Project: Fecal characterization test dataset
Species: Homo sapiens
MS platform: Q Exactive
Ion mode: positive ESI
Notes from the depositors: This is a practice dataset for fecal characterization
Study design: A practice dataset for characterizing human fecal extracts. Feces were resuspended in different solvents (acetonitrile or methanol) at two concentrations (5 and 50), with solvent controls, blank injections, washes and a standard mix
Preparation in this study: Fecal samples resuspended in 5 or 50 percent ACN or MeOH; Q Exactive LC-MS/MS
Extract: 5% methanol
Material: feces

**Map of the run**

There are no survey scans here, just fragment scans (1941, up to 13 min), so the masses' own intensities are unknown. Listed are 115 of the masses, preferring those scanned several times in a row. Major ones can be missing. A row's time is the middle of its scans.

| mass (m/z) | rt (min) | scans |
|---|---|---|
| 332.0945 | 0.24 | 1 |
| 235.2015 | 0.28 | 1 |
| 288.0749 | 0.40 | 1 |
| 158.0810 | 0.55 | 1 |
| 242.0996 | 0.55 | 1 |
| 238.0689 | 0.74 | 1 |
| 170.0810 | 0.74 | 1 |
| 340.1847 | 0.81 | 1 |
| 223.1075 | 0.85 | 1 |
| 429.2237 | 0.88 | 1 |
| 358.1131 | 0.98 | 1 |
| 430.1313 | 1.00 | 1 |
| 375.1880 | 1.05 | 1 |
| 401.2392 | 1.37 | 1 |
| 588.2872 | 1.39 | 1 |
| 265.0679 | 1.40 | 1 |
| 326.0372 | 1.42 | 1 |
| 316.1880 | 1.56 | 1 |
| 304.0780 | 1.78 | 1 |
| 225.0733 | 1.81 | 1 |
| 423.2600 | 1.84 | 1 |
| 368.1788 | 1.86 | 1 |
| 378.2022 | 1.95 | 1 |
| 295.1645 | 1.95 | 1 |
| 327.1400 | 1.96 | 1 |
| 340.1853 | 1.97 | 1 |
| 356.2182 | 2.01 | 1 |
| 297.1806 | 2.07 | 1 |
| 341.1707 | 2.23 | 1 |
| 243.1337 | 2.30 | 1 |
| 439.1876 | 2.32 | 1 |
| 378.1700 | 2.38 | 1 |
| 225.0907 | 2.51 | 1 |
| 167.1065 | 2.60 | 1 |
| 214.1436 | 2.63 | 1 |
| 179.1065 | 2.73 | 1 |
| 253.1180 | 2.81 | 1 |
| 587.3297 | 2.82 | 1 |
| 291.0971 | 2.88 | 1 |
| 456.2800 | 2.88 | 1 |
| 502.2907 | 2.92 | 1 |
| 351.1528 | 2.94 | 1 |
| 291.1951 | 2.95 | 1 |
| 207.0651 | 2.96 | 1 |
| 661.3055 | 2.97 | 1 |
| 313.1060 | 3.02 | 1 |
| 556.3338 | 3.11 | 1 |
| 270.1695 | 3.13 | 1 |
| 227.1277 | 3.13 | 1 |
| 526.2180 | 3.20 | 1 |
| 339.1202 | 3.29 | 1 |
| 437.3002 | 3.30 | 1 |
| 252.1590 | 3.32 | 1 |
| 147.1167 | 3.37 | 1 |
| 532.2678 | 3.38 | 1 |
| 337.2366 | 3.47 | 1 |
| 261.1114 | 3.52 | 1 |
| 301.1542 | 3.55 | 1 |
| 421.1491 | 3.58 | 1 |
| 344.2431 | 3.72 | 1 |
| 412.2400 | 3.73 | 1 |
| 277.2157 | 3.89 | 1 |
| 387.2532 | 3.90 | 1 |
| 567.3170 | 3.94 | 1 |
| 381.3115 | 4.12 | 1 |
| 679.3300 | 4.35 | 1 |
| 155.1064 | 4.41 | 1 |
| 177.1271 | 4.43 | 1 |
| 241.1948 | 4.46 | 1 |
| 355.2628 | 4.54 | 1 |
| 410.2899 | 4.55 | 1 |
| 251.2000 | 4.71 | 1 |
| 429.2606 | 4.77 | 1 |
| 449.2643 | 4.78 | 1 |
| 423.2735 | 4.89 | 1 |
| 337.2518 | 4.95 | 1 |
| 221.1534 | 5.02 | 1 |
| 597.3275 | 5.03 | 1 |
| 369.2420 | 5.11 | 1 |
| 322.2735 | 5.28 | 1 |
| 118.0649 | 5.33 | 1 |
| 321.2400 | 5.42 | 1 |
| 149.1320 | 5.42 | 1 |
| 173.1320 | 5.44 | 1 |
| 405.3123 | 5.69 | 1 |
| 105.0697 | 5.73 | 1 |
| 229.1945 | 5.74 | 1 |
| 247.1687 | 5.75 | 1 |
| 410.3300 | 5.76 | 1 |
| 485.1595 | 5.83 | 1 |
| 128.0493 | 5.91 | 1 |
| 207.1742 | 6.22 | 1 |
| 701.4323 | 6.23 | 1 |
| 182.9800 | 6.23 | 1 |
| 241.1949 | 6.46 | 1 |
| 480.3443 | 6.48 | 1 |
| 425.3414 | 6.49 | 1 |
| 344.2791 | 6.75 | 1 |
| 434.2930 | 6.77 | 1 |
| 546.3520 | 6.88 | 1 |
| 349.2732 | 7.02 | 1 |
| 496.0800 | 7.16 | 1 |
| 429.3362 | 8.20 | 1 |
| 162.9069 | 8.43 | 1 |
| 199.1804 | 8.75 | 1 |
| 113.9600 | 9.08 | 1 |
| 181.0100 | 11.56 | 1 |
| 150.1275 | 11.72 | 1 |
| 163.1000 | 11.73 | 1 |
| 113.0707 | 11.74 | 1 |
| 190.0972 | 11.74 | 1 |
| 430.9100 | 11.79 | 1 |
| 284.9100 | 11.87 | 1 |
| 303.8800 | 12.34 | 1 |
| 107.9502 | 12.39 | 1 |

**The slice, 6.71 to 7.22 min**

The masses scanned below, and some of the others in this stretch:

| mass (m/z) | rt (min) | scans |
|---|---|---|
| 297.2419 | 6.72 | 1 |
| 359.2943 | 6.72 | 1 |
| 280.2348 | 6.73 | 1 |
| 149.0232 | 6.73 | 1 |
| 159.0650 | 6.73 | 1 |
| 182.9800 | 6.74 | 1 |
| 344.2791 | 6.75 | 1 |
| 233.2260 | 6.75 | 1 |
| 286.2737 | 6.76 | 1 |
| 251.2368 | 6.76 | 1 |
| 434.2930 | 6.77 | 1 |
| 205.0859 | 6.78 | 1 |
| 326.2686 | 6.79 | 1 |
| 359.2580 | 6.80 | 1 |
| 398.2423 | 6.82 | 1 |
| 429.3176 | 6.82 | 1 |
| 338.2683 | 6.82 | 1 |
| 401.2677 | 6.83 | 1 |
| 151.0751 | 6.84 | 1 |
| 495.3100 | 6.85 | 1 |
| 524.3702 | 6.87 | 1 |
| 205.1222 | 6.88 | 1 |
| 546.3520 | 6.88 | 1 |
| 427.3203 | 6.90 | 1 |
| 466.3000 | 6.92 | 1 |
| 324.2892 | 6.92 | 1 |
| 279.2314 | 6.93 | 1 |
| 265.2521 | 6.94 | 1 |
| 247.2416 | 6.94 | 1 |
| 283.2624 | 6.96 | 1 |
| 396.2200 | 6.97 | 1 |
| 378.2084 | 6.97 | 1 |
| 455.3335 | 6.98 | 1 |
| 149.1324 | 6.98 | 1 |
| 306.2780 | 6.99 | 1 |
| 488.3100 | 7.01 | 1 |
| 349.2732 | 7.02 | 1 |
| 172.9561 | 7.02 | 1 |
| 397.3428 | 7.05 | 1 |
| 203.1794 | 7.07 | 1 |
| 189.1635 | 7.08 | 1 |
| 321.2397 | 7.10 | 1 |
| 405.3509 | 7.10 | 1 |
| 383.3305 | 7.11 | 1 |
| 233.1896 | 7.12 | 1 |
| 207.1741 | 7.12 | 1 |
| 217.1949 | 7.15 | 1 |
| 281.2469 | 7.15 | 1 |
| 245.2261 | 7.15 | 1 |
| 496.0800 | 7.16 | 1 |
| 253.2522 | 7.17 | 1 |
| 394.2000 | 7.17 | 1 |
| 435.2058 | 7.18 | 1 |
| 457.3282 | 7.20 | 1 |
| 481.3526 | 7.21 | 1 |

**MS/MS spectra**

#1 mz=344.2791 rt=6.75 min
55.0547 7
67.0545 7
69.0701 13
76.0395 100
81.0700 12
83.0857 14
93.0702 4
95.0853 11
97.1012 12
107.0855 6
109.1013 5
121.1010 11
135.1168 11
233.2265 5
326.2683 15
Ion formula C19H38NO4+; adduct and structure open. (p = 1.00).
Fragment ions: m/z 326.2683 C19H36NO3+ (loss of H2O) | m/z 233.2265 C17H29+ | m/z 135.1168 C10H15+ | m/z 121.1010 C9H13+ | m/z 109.1013 C8H13+ | m/z 107.0855 C8H11+ | m/z 97.1012 C7H13+ | m/z 95.0853 C7H11+ | m/z 93.0702 C7H9+ | m/z 83.0857 C6H11+ | m/z 81.0700 C6H9+ | m/z 76.0395 C2H6NO2+ | m/z 69.0701 C5H9+ | m/z 67.0545 C5H7+ | m/z 55.0547 C4H7+

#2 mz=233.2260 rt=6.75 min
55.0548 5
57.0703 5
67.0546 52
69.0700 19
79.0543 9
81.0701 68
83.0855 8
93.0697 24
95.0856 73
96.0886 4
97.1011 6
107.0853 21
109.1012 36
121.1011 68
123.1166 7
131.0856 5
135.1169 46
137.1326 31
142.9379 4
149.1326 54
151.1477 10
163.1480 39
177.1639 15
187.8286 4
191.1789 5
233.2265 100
Ion formula C17H29+; adduct and structure open. (p = 1.00).
Fragment ions: m/z 233.2265 C17H29+ (precursor) | m/z 191.1789 C14H23+ (loss of C3H6) | m/z 177.1639 C13H21+ (loss of C4H8) | m/z 163.1480 C12H19+ (loss of C5H10) | m/z 151.1477 C11H19+ (loss of C6H10) | m/z 149.1326 C11H17+ (loss of C6H12) | m/z 137.1326 C10H17+ (loss of C7H12) | m/z 135.1169 C10H15+ (loss of C7H14) | m/z 123.1166 C9H15+ | m/z 121.1011 C9H13+ | m/z 109.1012 C8H13+ | m/z 107.0853 C8H11+ | m/z 97.1011 C7H13+ | m/z 95.0856 C7H11+ | m/z 93.0697 C7H9+ | m/z 83.0855 C6H11+ | m/z 81.0701 C6H9+ | m/z 79.0543 C6H7+ | m/z 69.0700 C5H9+ | m/z 67.0546 C5H7+ | m/z 57.0703 C4H9+ | m/z 55.0548 C4H7+

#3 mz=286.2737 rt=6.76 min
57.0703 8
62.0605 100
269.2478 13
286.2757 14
[M+H]+, C17H35NO2, CCCCCCCCCCCCCCC(=O)NCCO, Pentadecanoyl Ethanolamide [level 2] In shorthand, NAE 15:0. Branching and double-bond position are not determined by this spectrum.
Fragment ions: m/z 286.2757 C17H36NO2+ (precursor) | m/z 269.2478 C17H33O2+ (loss of NH3) | m/z 62.0605 C2H8NO+ | m/z 57.0703 C4H9+

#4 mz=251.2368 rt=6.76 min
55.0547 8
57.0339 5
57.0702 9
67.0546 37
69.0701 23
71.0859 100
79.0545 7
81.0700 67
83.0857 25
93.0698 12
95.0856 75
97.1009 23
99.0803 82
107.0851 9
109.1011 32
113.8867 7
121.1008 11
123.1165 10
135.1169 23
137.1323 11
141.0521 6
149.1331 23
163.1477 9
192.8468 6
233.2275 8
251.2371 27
Ion formula C17H31O+; adduct and structure open. (p = 1.00).
Fragment ions: m/z 251.2371 C17H31O+ (precursor) | m/z 163.1477 C12H19+ (loss of C5H12O) | m/z 149.1331 C11H17+ | m/z 137.1323 C10H17+ | m/z 135.1169 C10H15+ | m/z 123.1165 C9H15+ | m/z 121.1008 C9H13+ | m/z 109.1011 C8H13+ | m/z 107.0851 C8H11+ | m/z 99.0803 C6H11O+ | m/z 97.1009 C7H13+ | m/z 95.0856 C7H11+ | m/z 93.0698 C7H9+ | m/z 83.0857 C6H11+ | m/z 81.0700 C6H9+ | m/z 79.0545 C6H7+ | m/z 71.0859 C5H11+ | m/z 69.0701 C5H9+ | m/z 67.0546 C5H7+ | m/z 57.0702 C4H9+ | m/z 57.0339 C3H5O+ | m/z 55.0547 C4H7+

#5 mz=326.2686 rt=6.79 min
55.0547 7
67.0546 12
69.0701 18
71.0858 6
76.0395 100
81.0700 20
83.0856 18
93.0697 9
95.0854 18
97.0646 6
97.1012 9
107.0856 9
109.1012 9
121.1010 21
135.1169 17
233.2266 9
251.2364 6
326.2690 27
Ion formula C19H36NO3+; adduct and structure open. (p = 1.00).
Fragment ions: m/z 326.2690 C19H36NO3+ (precursor) | m/z 251.2364 C17H31O+ (loss of C2H5NO2) | m/z 233.2266 C17H29+ (loss of C2H7NO3) | m/z 135.1169 C10H15+ | m/z 121.1010 C9H13+ | m/z 109.1012 C8H13+ | m/z 107.0856 C8H11+ | m/z 97.1012 C7H13+ | m/z 97.0646 C6H9O+ | m/z 95.0854 C7H11+ | m/z 93.0697 C7H9+ | m/z 83.0856 C6H11+ | m/z 81.0700 C6H9+ | m/z 76.0395 C2H6NO2+ | m/z 71.0858 C5H11+ | m/z 69.0701 C5H9+ | m/z 67.0546 C5H7+ | m/z 55.0547 C4H7+

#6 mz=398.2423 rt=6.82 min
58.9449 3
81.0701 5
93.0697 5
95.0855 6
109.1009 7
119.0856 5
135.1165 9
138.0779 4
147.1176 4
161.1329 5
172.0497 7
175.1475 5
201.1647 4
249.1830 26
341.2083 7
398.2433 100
Small ions: 161.1329 C12H17+, 135.1165 C10H15+, 119.0856 C9H11+, 109.1009 C8H13+, 95.0855 C7H11+, 93.0697 C7H9+, 81.0701 C6H9+.

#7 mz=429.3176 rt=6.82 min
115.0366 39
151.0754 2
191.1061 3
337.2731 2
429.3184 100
Likely formula C22H46O6 ([M+Na]+, ion C22H46NaO6+). (p = 0.94).
Fragment ions: m/z 429.3184 C22H46NaO6+ (precursor) | m/z 337.2731 C21H37O3+ | m/z 151.0754 C9H11O2+ | m/z 115.0366 C3H8NaO3+

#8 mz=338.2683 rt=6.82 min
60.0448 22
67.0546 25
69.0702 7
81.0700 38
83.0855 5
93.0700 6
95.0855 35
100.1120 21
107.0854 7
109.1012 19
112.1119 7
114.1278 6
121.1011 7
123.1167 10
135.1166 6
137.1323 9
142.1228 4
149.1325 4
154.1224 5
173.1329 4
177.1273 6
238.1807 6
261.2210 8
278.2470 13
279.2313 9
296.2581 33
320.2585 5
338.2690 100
Ion formula C20H36NO3+; adduct and structure open. (p = 1.00).
Fragment ions: m/z 338.2690 C20H36NO3+ (precursor) | m/z 320.2585 C20H34NO2+ (loss of H2O) | m/z 296.2581 C18H34NO2+ (loss of C2H2O) | m/z 279.2313 C18H31O2+ (loss of C2H5NO) | m/z 278.2470 C18H32NO+ (loss of C2H4O2) | m/z 261.2210 C18H29O+ (loss of C2H7NO2) | m/z 238.1807 C14H24NO2+ | m/z 177.1273 C12H17O+ | m/z 173.1329 C13H17+ | m/z 154.1224 C9H16NO+ | m/z 149.1325 C11H17+ | m/z 142.1228 C8H16NO+ | m/z 137.1323 C10H17+ | m/z 135.1166 C10H15+ | m/z 123.1167 C9H15+ | m/z 121.1011 C9H13+ | m/z 114.1278 C7H16N+ | m/z 112.1119 C7H14N+ | m/z 109.1012 C8H13+ | m/z 107.0854 C8H11+ | m/z 100.1120 C6H14N+ | m/z 95.0855 C7H11+ | m/z 93.0700 C7H9+ | m/z 83.0855 C6H11+ | m/z 81.0700 C6H9+ | m/z 69.0702 C5H9+ | m/z 67.0546 C5H7+ | m/z 60.0448 C2H6NO+

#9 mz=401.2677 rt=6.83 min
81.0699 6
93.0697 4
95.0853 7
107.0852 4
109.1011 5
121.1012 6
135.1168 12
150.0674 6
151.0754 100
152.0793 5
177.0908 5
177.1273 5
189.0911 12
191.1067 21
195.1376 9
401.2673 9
Ion formula C25H37O4+; adduct and structure open. (p = 1.00).
Fragment ions: m/z 401.2673 C25H37O4+ (precursor) | m/z 195.1376 C12H19O2+ | m/z 191.1067 C12H15O2+ | m/z 189.0911 C12H13O2+ | m/z 177.1273 C12H17O+ | m/z 177.0908 C11H13O2+ | m/z 151.0754 C9H11O2+ | m/z 135.1168 C10H15+ | m/z 121.1012 C9H13+ | m/z 109.1011 C8H13+ | m/z 107.0852 C8H11+ | m/z 95.0853 C7H11+ | m/z 93.0697 C7H9+ | m/z 81.0699 C6H9+

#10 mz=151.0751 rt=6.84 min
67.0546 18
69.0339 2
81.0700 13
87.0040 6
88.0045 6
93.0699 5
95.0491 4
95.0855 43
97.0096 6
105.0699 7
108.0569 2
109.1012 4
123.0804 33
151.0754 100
Ion formula C9H11O2+; adduct and structure open. May be an in-source fragment. (p = 1.00).
Fragment ions: m/z 151.0754 C9H11O2+ (precursor) | m/z 123.0804 C8H11O+ (loss of CO) | m/z 105.0699 C8H9+ (loss of CH2O2) | m/z 95.0855 C7H11+ (loss of C2O2) | m/z 95.0491 C6H7O+ (loss of C3H4O) | m/z 93.0699 C7H9+ (loss of C2H2O2) | m/z 81.0700 C6H9+ (loss of C3H2O2) | m/z 69.0339 C4H5O+ (loss of C5H6O) | m/z 67.0546 C5H7+ (loss of C4H4O2)

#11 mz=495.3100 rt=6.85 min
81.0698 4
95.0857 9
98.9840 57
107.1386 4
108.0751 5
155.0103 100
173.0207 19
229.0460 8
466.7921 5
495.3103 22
Likely formula C24H47O8P ([M+H]+, ion C24H48O8P+). (p = 0.97). Class: Glycerophospholipids.
Fragment ions: m/z 495.3103 C24H48O8P+ (precursor) | m/z 173.0207 C3H10O6P+ | m/z 155.0103 C3H8O5P+ | m/z 98.9840 H4O4P+ | m/z 95.0857 C7H11+ | m/z 81.0698 C6H9+

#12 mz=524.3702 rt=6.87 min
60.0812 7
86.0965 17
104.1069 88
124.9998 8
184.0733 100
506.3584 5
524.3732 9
Level 3: LPC 18:0 | C26H54NO7P | [M+H]+.
Fragment ions: m/z 524.3732 C26H55NO7P+ (precursor) | m/z 506.3584 C26H53NO6P+ (loss of H2O) | m/z 184.0733 C5H15NO4P+ | m/z 124.9998 C2H6O4P+ | m/z 104.1069 C5H14NO+ | m/z 86.0965 C5H12N+ | m/z 60.0812 C3H10N+

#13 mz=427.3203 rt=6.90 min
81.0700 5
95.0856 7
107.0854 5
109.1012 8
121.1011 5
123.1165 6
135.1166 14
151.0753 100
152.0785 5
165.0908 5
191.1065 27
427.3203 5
Ion formula C28H43O3+; adduct and structure open. (p = 1.00).
Fragment ions: m/z 427.3203 C28H43O3+ (precursor) | m/z 191.1065 C12H15O2+ | m/z 165.0908 C10H13O2+ | m/z 151.0753 C9H11O2+ | m/z 135.1166 C10H15+ | m/z 123.1165 C9H15+ | m/z 121.1011 C9H13+ | m/z 109.1012 C8H13+ | m/z 107.0854 C8H11+ | m/z 95.0856 C7H11+ | m/z 81.0700 C6H9+

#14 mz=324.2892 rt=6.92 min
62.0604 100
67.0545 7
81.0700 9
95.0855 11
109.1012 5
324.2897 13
[M+H]+ of NAE 18:2, C20H37NO2. (p = 0.99).
Fragment ions: m/z 324.2897 C20H38NO2+ (precursor) | m/z 109.1012 C8H13+ | m/z 95.0855 C7H11+ | m/z 81.0700 C6H9+ | m/z 67.0545 C5H7+ | m/z 62.0604 C2H8NO+

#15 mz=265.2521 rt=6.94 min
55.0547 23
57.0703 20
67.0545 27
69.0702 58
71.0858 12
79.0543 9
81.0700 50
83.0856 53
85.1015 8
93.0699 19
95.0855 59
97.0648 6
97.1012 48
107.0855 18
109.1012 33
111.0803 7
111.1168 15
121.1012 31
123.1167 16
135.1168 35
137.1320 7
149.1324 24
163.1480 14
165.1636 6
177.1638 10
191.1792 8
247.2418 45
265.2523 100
Ion formula C18H33O+; adduct and structure open. (p = 1.00).
Fragment ions: m/z 265.2523 C18H33O+ (precursor) | m/z 247.2418 C18H31+ (loss of H2O) | m/z 191.1792 C14H23+ (loss of C4H10O) | m/z 177.1638 C13H21+ (loss of C5H12O) | m/z 165.1636 C12H21+ | m/z 163.1480 C12H19+ | m/z 149.1324 C11H17+ | m/z 137.1320 C10H17+ | m/z 135.1168 C10H15+ | m/z 123.1167 C9H15+ | m/z 121.1012 C9H13+ | m/z 111.1168 C8H15+ | m/z 111.0803 C7H11O+ | m/z 109.1012 C8H13+ | m/z 107.0855 C8H11+ | m/z 97.1012 C7H13+ | m/z 97.0648 C6H9O+ | m/z 95.0855 C7H11+ | m/z 93.0699 C7H9+ | m/z 85.1015 C6H13+ | m/z 83.0856 C6H11+ | m/z 81.0700 C6H9+ | m/z 79.0543 C6H7+ | m/z 71.0858 C5H11+ | m/z 69.0702 C5H9+ | m/z 67.0545 C5H7+ | m/z 57.0703 C4H9+ | m/z 55.0547 C4H7+

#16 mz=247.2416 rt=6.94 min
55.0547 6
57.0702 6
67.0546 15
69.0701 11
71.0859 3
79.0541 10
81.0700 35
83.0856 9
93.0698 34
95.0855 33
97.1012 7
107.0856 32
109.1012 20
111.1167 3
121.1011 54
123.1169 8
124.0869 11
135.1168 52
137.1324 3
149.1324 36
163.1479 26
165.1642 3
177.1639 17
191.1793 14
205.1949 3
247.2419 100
Ion formula C18H31+; adduct and structure open. (p = 1.00).
Fragment ions: m/z 247.2419 C18H31+ (precursor) | m/z 205.1949 C15H25+ (loss of C3H6) | m/z 191.1793 C14H23+ (loss of C4H8) | m/z 177.1639 C13H21+ (loss of C5H10) | m/z 165.1642 C12H21+ (loss of C6H10) | m/z 163.1479 C12H19+ (loss of C6H12) | m/z 149.1324 C11H17+ (loss of C7H14) | m/z 137.1324 C10H17+ | m/z 135.1168 C10H15+ | m/z 123.1169 C9H15+ | m/z 121.1011 C9H13+ | m/z 111.1167 C8H15+ | m/z 109.1012 C8H13+ | m/z 107.0856 C8H11+ | m/z 97.1012 C7H13+ | m/z 95.0855 C7H11+ | m/z 93.0698 C7H9+ | m/z 83.0856 C6H11+ | m/z 81.0700 C6H9+ | m/z 79.0541 C6H7+ | m/z 71.0859 C5H11+ | m/z 69.0701 C5H9+ | m/z 67.0546 C5H7+ | m/z 57.0702 C4H9+ | m/z 55.0547 C4H7+

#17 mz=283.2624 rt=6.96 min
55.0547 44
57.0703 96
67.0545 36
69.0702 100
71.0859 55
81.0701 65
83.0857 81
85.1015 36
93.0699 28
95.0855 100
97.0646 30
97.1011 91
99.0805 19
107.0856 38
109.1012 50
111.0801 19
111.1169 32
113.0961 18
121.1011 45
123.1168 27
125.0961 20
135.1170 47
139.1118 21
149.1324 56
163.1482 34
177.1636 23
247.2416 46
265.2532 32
Likely formula C18H34O2 ([M+H]+, ion C18H35O2+). (p = 0.80).
Fragment ions: m/z 265.2532 C18H33O+ (loss of H2O) | m/z 247.2416 C18H31+ (loss of 2 H2O) | m/z 149.1324 C11H17+ | m/z 139.1118 C9H15O+ | m/z 135.1170 C10H15+ | m/z 125.0961 C8H13O+ | m/z 123.1168 C9H15+ | m/z 121.1011 C9H13+ | m/z 113.0961 C7H13O+ | m/z 111.1169 C8H15+ | m/z 111.0801 C7H11O+ | m/z 109.1012 C8H13+ | m/z 107.0856 C8H11+ | m/z 99.0805 C6H11O+ | m/z 97.1011 C7H13+ | m/z 97.0646 C6H9O+ | m/z 95.0855 C7H11+ | m/z 93.0699 C7H9+ | m/z 85.1015 C6H13+ | m/z 83.0857 C6H11+ | m/z 81.0701 C6H9+ | m/z 71.0859 C5H11+ | m/z 69.0702 C5H9+ | m/z 67.0545 C5H7+ | m/z 57.0703 C4H9+ | m/z 55.0547 C4H7+

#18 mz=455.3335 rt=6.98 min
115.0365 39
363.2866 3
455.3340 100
Likely formula C24H48O6 ([M+Na]+, ion C24H48NaO6+). (p = 1.00).
Fragment ions: m/z 455.3340 C24H48NaO6+ (precursor) | m/z 363.2866 C21H40NaO3+ (loss of C3H8O3) | m/z 115.0365 C3H8NaO3+

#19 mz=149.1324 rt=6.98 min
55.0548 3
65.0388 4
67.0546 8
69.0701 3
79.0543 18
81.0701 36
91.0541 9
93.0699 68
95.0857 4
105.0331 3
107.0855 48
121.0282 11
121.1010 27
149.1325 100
Ion formula C11H17+; adduct and structure open. (p = 1.00).
Fragment ions: m/z 149.1325 C11H17+ (precursor) | m/z 121.1010 C9H13+ (loss of C2H4) | m/z 107.0855 C8H11+ (loss of C3H6) | m/z 95.0857 C7H11+ (loss of C4H6) | m/z 93.0699 C7H9+ (loss of C4H8) | m/z 91.0541 C7H7+ (loss of C4H10) | m/z 81.0701 C6H9+ (loss of C5H8) | m/z 79.0543 C6H7+ (loss of C5H10) | m/z 69.0701 C5H9+ (loss of C6H8) | m/z 67.0546 C5H7+ (loss of C6H10) | m/z 65.0388 C5H5+ (loss of C6H12) | m/z 55.0548 C4H7+ (loss of C7H10)

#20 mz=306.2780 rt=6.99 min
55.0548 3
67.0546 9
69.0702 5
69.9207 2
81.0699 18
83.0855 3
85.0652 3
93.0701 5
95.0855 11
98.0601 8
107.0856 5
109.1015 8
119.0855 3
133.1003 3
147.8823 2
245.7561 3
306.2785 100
Elutes with scan 14, and the two masses fit one molecule, C20H37NO2, as [M+H]+ there and [M+H-H2O]+ here. That would make the ion C20H36NO+.
Fragment ions: m/z 306.2785 C20H36NO+ (precursor) | m/z 133.1003 C10H13+ | m/z 119.0855 C9H11+ | m/z 109.1015 C8H13+ | m/z 107.0856 C8H11+ | m/z 98.0601 C5H8NO+ | m/z 95.0855 C7H11+ | m/z 93.0701 C7H9+ | m/z 85.0652 C5H9O+ | m/z 83.0855 C6H11+ | m/z 81.0699 C6H9+ | m/z 69.0702 C5H9+ | m/z 67.0546 C5H7+ | m/z 55.0548 C4H7+

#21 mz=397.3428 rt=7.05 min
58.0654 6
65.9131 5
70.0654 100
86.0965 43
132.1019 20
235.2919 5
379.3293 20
Likely formula C23H44N2O3 ([M+H]+, ion C23H45N2O3+). (p = 0.77).
Fragment ions: m/z 132.1019 C6H14NO2+ | m/z 86.0965 C5H12N+ | m/z 70.0654 C4H8N+ | m/z 58.0654 C3H8N+

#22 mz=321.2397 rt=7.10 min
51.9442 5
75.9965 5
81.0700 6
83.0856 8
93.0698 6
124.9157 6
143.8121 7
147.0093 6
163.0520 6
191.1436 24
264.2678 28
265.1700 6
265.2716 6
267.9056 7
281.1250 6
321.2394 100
Ion formula C18H34NaO3+; adduct and structure open. This ion alone may not settle the call.

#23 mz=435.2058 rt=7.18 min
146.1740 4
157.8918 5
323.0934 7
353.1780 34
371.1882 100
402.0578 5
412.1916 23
Ranked ion formulas (unconfirmed): C29H27N2O2+, score 0.32.

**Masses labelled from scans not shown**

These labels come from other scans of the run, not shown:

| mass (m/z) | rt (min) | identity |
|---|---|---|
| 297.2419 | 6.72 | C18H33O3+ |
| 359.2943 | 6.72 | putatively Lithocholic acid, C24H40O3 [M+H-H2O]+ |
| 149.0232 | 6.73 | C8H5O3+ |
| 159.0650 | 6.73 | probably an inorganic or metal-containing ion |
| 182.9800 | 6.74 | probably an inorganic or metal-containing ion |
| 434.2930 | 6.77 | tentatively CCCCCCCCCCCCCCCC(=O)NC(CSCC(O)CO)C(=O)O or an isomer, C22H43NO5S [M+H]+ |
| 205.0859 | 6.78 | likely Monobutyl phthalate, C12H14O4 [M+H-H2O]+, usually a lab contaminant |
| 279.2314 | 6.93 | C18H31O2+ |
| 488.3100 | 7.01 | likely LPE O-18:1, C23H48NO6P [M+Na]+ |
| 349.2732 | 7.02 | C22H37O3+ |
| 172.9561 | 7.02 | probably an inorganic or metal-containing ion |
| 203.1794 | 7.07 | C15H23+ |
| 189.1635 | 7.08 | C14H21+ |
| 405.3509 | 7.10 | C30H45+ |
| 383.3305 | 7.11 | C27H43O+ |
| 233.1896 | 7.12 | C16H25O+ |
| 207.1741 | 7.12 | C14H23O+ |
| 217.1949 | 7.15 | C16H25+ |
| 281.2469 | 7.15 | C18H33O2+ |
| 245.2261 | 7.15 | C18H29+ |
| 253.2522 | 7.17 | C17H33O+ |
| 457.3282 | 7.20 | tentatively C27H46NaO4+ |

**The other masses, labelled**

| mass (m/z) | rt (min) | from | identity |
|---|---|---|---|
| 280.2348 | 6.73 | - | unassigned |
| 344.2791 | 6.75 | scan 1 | C19H38NO4+ |
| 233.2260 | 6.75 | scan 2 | C17H29+ |
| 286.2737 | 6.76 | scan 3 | putatively Pentadecanoyl Ethanolamide or an isomer, C17H35NO2 [M+H]+ |
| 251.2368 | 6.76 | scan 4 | C17H31O+ |
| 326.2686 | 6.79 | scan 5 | C19H36NO3+ |
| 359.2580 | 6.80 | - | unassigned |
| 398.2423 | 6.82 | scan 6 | unassigned |
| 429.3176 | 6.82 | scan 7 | probably C22H46O6 [M+Na]+ |
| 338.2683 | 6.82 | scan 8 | C20H36NO3+ |
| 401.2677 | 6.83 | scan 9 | C25H37O4+ |
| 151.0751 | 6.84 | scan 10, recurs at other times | C9H11O2+ (perhaps background, or a peak's tail) |
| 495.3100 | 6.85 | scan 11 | probably C24H47O8P [M+H]+ |
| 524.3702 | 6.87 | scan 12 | LPC 18:0, C26H54NO7P [M+H]+ |
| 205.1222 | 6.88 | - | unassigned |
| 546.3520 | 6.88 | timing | probably [M+Na]+ of the molecule that gives 524.3702 (LPC 18:0) |
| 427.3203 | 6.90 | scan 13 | C28H43O3+ |
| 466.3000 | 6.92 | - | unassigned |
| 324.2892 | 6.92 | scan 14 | NAE 18:2, C20H37NO2 [M+H]+ |
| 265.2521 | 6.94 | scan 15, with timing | probably [M+H-H2O]+ of the molecule that gives 283.2624 (C18H34O2) |
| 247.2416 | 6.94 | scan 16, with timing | probably [M+H-2H2O]+ of the molecule that gives 283.2624 (C18H34O2) |
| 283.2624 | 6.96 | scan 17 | probably C18H34O2 [M+H]+ |
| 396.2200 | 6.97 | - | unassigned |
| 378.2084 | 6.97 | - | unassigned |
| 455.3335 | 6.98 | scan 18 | probably C24H48O6 [M+Na]+ |
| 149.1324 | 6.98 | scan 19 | C11H17+ |
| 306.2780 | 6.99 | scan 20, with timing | probably [M+H-H2O]+ of the molecule that gives 324.2892 (NAE 18:2) |
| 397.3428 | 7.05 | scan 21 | probably C23H44N2O3 [M+H]+ |
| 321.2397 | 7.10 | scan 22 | probably C18H34NaO3+ |
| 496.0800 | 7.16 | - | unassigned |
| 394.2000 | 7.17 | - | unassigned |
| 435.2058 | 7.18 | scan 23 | unassigned |
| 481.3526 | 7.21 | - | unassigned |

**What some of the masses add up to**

- At 6.87 min, 2 masses probably come from one molecule, LPC 18:0 (C26H54NO7P): 524.3702 [M+H]+ and 546.3520 [M+Na]+.
- At 6.92 min, 2 masses probably come from one molecule, NAE 18:2 (C20H37NO2): 324.2892 [M+H]+ and 306.2780 [M+H-H2O]+.
- At 6.96 min, 3 masses probably come from one molecule, C18H34O2: 283.2624 [M+H]+, 265.2521 [M+H-H2O]+ and 247.2416 [M+H-2H2O]+.